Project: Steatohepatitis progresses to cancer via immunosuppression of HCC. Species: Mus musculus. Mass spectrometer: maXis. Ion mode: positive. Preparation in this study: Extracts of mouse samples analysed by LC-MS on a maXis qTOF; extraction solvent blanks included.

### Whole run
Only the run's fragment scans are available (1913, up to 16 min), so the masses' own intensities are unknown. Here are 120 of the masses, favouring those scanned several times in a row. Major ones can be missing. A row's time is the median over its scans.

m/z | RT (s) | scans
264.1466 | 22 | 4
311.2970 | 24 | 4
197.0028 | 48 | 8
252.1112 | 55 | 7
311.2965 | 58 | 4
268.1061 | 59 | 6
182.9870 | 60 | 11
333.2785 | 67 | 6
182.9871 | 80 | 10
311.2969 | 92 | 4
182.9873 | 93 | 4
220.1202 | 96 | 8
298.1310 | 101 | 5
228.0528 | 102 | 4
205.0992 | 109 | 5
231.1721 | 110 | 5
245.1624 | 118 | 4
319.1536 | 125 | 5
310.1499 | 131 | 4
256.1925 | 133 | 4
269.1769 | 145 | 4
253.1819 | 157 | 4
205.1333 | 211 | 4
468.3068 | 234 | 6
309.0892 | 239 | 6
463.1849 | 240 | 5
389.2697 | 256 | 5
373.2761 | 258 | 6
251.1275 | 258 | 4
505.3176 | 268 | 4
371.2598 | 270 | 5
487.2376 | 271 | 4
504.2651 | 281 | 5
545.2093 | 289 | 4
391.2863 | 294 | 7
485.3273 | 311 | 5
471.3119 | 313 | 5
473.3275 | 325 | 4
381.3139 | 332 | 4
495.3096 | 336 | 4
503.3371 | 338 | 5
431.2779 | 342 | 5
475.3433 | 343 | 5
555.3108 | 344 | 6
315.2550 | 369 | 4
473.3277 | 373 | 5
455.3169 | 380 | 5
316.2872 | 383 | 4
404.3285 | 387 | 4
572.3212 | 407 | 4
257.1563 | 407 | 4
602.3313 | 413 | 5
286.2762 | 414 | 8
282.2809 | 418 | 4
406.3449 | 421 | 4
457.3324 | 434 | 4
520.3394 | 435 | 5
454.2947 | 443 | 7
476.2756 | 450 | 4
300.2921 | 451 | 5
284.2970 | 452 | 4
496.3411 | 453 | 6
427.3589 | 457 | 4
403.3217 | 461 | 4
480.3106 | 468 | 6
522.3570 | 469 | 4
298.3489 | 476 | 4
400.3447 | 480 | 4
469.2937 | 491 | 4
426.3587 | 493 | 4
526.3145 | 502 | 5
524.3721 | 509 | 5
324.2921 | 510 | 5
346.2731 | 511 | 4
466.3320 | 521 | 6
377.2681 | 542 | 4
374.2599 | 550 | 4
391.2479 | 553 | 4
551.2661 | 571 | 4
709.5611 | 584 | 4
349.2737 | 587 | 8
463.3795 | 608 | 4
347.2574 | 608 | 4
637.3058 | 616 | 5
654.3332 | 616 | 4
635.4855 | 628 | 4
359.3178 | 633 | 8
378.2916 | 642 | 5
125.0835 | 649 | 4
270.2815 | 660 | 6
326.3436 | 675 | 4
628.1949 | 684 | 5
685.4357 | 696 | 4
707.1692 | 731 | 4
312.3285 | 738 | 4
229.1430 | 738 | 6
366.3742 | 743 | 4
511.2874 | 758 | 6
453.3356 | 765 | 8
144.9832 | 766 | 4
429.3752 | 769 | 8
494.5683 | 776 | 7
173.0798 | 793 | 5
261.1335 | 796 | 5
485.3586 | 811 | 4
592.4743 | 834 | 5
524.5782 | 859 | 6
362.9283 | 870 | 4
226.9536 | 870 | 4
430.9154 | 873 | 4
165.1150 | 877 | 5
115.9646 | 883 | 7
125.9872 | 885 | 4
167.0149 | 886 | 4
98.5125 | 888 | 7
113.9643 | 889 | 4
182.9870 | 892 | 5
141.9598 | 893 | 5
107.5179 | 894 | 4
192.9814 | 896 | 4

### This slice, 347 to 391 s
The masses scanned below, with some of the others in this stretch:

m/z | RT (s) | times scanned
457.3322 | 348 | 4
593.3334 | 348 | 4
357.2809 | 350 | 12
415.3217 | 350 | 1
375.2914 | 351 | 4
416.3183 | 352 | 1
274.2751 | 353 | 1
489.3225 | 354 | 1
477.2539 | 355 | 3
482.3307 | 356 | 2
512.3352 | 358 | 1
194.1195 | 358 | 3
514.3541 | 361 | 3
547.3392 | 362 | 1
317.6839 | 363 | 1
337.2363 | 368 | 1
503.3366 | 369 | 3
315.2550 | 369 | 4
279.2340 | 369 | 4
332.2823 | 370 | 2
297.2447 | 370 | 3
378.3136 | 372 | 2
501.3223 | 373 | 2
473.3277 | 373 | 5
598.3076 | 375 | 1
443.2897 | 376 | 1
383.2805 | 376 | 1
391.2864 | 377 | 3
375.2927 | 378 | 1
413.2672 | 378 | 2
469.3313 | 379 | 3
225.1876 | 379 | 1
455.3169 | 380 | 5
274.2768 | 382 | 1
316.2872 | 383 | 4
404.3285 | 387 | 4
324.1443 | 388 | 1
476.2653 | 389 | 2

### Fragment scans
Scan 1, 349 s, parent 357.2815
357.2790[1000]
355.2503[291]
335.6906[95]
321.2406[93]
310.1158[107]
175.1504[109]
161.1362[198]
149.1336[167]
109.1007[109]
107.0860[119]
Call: Ion formula probably C24H37O2+. A better scan would help confirm this.

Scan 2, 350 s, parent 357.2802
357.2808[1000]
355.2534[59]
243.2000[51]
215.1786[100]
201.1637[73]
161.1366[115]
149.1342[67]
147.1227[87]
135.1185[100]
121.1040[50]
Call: Ion formula probably C24H37O2+.

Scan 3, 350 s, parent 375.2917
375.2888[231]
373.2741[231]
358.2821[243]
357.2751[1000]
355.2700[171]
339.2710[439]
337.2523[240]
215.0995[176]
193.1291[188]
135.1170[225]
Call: Ion formula probably C24H39O3+.

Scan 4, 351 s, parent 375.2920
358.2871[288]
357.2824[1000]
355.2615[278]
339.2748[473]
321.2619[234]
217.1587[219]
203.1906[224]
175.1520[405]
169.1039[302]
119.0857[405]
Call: Ion formula C24H39O3+; adduct and structure open. A better scan would help confirm this. Much of the strong signal is not assigned to this ion.

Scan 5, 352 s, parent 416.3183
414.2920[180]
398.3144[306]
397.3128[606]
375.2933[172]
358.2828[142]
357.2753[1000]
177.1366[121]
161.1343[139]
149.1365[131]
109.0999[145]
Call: Ion formula C26H42NO3+; adduct and structure open. A better scan would help confirm this.

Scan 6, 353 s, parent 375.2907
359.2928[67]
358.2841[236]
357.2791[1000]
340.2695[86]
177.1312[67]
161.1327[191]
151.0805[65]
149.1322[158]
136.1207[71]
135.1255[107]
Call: Ion formula C24H39O3+; adduct and structure open. Confidence 0.99.
Annotated peaks:
m/z 149.1322 C11H17+
m/z 161.1327 C12H17+
m/z 357.2791 C24H37O2+ (loss of H2O)

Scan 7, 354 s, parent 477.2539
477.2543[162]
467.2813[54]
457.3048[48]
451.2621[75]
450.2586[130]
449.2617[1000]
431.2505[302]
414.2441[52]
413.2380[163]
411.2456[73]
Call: Losses from the precursor: CO to 449.2617, CH2O2 to 431.2505, CH2O2 + H2O to 413.2380. Formula: undetermined. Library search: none.

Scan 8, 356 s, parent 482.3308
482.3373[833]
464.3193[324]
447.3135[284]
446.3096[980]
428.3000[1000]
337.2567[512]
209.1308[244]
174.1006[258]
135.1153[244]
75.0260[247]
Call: Losses from the precursor: H2O to 464.3193, 2 H2O to 446.3096, 3 H2O to 428.3000. Formula candidates: C27H48NO4S+ 0.66. Top candidate: [M+H]+ of C27H47NO4S. Assuming C27H48NO4S+: assigned product ions: 464.3193 C27H46NO3S+, 446.3096 C27H44NO2S+, 428.3000 C27H42NOS+, 337.2567 C21H37OS+, 209.1308 C16H17+, 135.1153 C10H15+, 75.0260 C3H7S+. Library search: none.

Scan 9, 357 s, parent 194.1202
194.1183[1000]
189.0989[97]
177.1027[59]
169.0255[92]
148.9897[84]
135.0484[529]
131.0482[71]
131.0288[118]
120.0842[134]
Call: Formula candidates: C8H20NO2S+ 0.15. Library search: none.

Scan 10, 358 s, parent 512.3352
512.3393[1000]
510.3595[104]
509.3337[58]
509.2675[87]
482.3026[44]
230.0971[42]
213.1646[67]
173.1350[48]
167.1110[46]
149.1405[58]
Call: Ion formula probably C29H47NNaO5+. Another ion of the same compound would help confirm this.

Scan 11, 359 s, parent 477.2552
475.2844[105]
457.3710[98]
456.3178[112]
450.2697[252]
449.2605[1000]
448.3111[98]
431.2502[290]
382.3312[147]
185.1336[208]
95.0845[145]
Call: Losses from the precursor: CO to 449.2605, CH2O2 to 431.2502. Formula: undetermined. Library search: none.

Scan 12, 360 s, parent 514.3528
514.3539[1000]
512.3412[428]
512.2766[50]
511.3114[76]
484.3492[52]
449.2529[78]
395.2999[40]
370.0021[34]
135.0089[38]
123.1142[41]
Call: Formula candidates: C31H48NO5+ 0.11. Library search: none.

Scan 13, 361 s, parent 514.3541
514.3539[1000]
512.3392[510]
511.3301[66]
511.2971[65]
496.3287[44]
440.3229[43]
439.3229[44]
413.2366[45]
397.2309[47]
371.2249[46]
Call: Ion formula probably C31H48NO5+. Another ion of the same compound would help confirm this.

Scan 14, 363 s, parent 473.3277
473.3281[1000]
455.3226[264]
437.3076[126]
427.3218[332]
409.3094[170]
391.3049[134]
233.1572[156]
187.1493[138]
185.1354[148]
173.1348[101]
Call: Ion formula probably C29H45O5+.

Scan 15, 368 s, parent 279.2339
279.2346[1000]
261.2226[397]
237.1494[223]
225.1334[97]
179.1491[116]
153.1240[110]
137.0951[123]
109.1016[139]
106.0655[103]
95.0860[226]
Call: Ion formula probably C18H31O2+.

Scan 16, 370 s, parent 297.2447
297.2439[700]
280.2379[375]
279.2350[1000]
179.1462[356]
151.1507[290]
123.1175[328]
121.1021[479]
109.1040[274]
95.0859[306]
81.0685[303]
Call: Ion formula probably C18H33O3+.

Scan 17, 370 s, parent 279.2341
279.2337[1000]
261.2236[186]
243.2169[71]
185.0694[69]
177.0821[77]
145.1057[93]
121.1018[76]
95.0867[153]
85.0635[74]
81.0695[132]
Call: Ion formula probably C18H31O2+.

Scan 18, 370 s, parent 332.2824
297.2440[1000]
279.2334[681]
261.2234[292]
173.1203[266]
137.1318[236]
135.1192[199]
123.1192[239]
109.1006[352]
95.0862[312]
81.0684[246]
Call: Ion formula C18H38NO4+; adduct and structure open. A better scan would help confirm this.

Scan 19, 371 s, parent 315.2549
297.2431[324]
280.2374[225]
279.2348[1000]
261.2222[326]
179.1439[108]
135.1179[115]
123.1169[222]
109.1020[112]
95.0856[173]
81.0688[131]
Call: Ion formula C18H35O4+; adduct and structure open.

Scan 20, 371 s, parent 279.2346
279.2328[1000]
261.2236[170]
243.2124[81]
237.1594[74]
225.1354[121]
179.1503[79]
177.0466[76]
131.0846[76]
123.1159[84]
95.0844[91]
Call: Ion formula C18H31O2+; adduct and structure open. A better scan would help confirm this.

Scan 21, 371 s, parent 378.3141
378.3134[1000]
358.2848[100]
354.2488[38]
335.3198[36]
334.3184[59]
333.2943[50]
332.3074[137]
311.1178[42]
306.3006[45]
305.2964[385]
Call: Ion formula probably C22H40N3O2+. A better scan would help confirm this. Confidence 0.77.
Annotated peaks:
m/z 305.2964 C20H37N2+ (loss of C2H3NO2)
m/z 332.3074 C21H38N3+ (loss of CH2O2)
m/z 334.3184 C21H40N3+ (loss of CO2)
m/z 378.3134 C22H40N3O2+ precursor

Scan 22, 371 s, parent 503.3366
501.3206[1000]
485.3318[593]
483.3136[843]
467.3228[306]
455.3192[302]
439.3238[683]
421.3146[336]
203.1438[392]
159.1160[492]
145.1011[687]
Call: Ion formula C30H47O6+; adduct and structure open.

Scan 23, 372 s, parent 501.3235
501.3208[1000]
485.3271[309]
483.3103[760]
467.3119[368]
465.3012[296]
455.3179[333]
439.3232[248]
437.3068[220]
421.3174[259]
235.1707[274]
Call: Ion formula probably C30H45O6+.

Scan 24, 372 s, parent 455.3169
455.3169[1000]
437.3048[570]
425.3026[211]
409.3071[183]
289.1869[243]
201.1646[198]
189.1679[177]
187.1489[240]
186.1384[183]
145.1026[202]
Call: Ion formula probably C29H43O4+. Confidence 0.59.
Annotated peaks:
m/z 145.1026 C11H13+
m/z 187.1489 C14H19+
m/z 201.1646 C15H21+
m/z 409.3071 C28H41O2+ (loss of CH2O2)
m/z 425.3026 C28H41O3+ (loss of CH2O)
m/z 437.3048 C29H41O3+ (loss of H2O)
m/z 455.3169 C29H43O4+ precursor

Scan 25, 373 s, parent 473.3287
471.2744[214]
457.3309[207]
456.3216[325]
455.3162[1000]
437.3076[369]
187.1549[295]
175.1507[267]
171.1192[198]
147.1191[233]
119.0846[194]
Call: Ion formula probably C29H45O5+. Much of the strong signal is not assigned to this ion.

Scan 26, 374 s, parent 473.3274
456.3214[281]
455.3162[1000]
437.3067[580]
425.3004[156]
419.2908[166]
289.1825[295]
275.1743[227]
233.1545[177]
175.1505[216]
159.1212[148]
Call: Ion formula probably C29H45O5+. Confidence 0.80.
Annotated peaks:
m/z 233.1545 C15H21O2+
m/z 289.1825 C18H25O3+ (loss of C11H20O2)
m/z 419.2908 C29H39O2+ (loss of 3 H2O)
m/z 425.3004 C28H41O3+ (loss of CH4O2)
m/z 437.3067 C29H41O3+ (loss of 2 H2O)
m/z 455.3162 C29H43O4+ (loss of H2O)

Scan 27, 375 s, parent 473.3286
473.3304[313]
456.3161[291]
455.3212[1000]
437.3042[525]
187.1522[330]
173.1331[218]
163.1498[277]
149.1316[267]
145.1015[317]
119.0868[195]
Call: Ion formula probably C29H45O5+. A better scan would help confirm this.

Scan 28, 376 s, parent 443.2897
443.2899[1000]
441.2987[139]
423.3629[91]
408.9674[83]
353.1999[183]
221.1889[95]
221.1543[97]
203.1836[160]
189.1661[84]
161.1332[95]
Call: Ion formula probably C24H40N2NaO4+. Another ion of the same compound would help confirm this.

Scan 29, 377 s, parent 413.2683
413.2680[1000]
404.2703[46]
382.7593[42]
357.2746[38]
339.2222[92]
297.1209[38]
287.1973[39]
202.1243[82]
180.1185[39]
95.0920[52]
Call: Ion formula probably C24H38NaO4+. A better scan would help confirm this.

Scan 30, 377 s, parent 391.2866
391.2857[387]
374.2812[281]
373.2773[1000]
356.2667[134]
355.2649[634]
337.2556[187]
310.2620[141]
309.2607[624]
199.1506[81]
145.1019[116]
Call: [M+H]+ of C24H38O4. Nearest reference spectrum 12-Ketolithocholic acid, CC(CCC(=O)O)C1CCC2C3CCC4CC(O)CCC4(C)C3CC(=O)C12C; the fit is partial, so an isomer is as likely. (Lipids and lipid-like molecules / Steroids and steroid derivatives).
Annotated peaks:
m/z 145.1019 C11H13+
m/z 309.2607 C23H33+
m/z 337.2556 C24H33O+ (loss of 3 H2O)
m/z 355.2649 C24H35O2+ (loss of 2 H2O)
m/z 373.2773 C24H37O3+ (loss of H2O)
m/z 391.2857 C24H39O4+ precursor

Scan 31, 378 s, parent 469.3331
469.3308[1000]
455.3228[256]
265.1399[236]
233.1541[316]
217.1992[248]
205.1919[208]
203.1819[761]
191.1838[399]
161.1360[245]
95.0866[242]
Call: Ion formula C30H45O4+; adduct and structure open. A better scan would help confirm this. Much of the strong signal is not assigned to this ion.

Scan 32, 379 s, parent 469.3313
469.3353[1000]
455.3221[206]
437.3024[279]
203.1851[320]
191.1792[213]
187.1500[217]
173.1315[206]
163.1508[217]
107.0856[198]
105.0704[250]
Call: Ion formula probably C30H45O4+. Much of the strong signal is not assigned to this ion.

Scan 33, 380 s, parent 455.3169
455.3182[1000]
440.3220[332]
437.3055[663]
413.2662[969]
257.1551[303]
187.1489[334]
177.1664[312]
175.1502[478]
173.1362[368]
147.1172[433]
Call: Ion formula probably C29H43O4+. Confidence 0.78.
Annotated peaks:
m/z 147.1172 C11H15+
m/z 187.1489 C14H19+
m/z 257.1551 C17H21O2+ (loss of C12H22O2)
m/z 413.2662 C26H37O4+ (loss of C3H6)
m/z 437.3055 C29H41O3+ (loss of H2O)
m/z 455.3182 C29H43O4+ precursor

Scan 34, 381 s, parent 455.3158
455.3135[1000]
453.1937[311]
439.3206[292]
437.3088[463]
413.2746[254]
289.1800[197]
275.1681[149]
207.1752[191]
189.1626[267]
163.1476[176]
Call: Ion formula probably C29H43O4+.

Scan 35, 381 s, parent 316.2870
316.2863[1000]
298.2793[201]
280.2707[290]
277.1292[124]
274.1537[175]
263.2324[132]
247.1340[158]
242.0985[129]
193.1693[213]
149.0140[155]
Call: Ion formula probably C18H38NO3+. A better scan would help confirm this. Much of the strong signal is not assigned to this ion.

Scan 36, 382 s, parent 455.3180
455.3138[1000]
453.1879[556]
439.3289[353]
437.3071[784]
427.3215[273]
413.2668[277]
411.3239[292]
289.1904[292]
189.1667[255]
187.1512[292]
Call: Ion formula C29H43O4+; adduct and structure open. A better scan would help confirm this. Much of the strong signal is not assigned to this ion.

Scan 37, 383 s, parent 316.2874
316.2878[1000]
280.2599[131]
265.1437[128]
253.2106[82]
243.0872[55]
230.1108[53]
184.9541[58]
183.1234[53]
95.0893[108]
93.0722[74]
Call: Ion formula probably C18H38NO3+. A better scan would help confirm this.

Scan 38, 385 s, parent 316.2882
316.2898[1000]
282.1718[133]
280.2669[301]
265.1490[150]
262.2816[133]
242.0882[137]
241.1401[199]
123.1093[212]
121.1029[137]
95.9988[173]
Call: Losses from the precursor: 2 H2O to 280.2669. Formula: undetermined. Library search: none.

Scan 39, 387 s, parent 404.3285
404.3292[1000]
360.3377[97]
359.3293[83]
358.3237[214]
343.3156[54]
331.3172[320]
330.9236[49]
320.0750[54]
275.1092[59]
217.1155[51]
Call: Ion formula C24H42N3O2+; adduct and structure open. A better scan would help confirm this.

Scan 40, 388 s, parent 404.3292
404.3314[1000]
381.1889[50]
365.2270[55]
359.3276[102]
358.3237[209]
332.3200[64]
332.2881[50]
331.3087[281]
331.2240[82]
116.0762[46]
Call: Ion formula probably C24H42N3O2+. A better scan would help confirm this.

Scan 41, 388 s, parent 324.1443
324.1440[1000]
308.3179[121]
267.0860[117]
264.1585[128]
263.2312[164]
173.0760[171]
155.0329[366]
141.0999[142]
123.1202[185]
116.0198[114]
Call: Formula: undetermined. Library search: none.

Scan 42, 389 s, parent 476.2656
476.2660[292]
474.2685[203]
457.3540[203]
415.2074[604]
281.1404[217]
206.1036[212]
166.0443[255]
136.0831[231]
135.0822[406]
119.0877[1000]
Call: Formula: undetermined. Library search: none.

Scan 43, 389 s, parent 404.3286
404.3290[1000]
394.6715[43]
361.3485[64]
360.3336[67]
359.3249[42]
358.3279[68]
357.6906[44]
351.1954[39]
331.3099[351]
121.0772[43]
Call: C24H42N3O2+; most likely C24H41N3O2 as [M+H]+. No structure assigned. Confidence 0.88. Likely class: Carboxylic acids and derivatives. A better scan would help confirm this.
Candidates for C24H41N3O2 [M+H]+, with the chance of each:
CCCCCCCCC=CCCCCCCCC1NC(C(=O)O)Cc2[nH]cnc21 (in silico) (0.16)
none of these (0.84)
Annotated peaks:
m/z 121.0772 C7H9N2+
m/z 331.3099 C22H39N2+ (loss of C2H3NO2)
m/z 360.3336 C23H42N3+ (loss of CO2)
m/z 404.3290 C24H42N3O2+ precursor

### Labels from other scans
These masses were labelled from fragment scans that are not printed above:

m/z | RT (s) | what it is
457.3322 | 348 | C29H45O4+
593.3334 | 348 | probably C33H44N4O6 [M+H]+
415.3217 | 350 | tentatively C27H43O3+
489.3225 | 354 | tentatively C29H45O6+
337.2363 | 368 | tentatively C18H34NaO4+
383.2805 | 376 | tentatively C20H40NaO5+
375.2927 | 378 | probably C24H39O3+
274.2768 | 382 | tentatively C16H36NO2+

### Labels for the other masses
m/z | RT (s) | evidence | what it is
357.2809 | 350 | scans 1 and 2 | tentatively C24H37O2+
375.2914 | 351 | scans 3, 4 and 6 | tentatively C24H39O3+
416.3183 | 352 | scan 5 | probably C26H42NO3+
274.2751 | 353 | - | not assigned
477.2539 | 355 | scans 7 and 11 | not assigned
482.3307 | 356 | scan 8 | not assigned
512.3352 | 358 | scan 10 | tentatively C29H47NNaO5+
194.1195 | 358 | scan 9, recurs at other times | not assigned (perhaps background, or a peak's tail)
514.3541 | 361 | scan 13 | tentatively C31H48NO5+
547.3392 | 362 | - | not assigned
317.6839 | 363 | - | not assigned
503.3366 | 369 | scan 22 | probably C30H47O6+
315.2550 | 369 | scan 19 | probably C18H35O4+
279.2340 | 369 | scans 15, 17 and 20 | tentatively C18H31O2+
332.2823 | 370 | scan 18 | probably C18H38NO4+
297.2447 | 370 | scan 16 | tentatively C18H33O3+
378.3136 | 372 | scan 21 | tentatively C22H40N3O2+
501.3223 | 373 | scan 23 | tentatively C30H45O6+
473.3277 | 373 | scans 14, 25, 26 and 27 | tentatively C29H45O5+
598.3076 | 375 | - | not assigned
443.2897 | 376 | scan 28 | tentatively C24H40N2NaO4+
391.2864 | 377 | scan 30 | tentatively 12-Ketolithocholic acid or an isomer, C24H38O4 [M+H]+
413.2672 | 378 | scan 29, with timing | probably [M+Na]+ of the molecule that gives 391.2864 (tentatively 12-Ketolithocholic acid or an isomer)
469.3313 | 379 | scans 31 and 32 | probably C30H45O4+ (the spectrum may be mixed)
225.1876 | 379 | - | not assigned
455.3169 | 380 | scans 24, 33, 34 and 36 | tentatively C29H43O4+
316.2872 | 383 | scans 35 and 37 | tentatively C18H38NO3+ (the spectrum may be mixed)
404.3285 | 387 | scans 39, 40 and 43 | probably C24H41N3O2 [M+H]+
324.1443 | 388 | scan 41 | not assigned
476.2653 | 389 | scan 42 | not assigned

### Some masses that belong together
- At 377 s, 2 masses probably come from one molecule, tentatively 12-Ketolithocholic acid or an isomer (C24H38O4): 391.2864 [M+H]+ and 413.2672 [M+Na]+.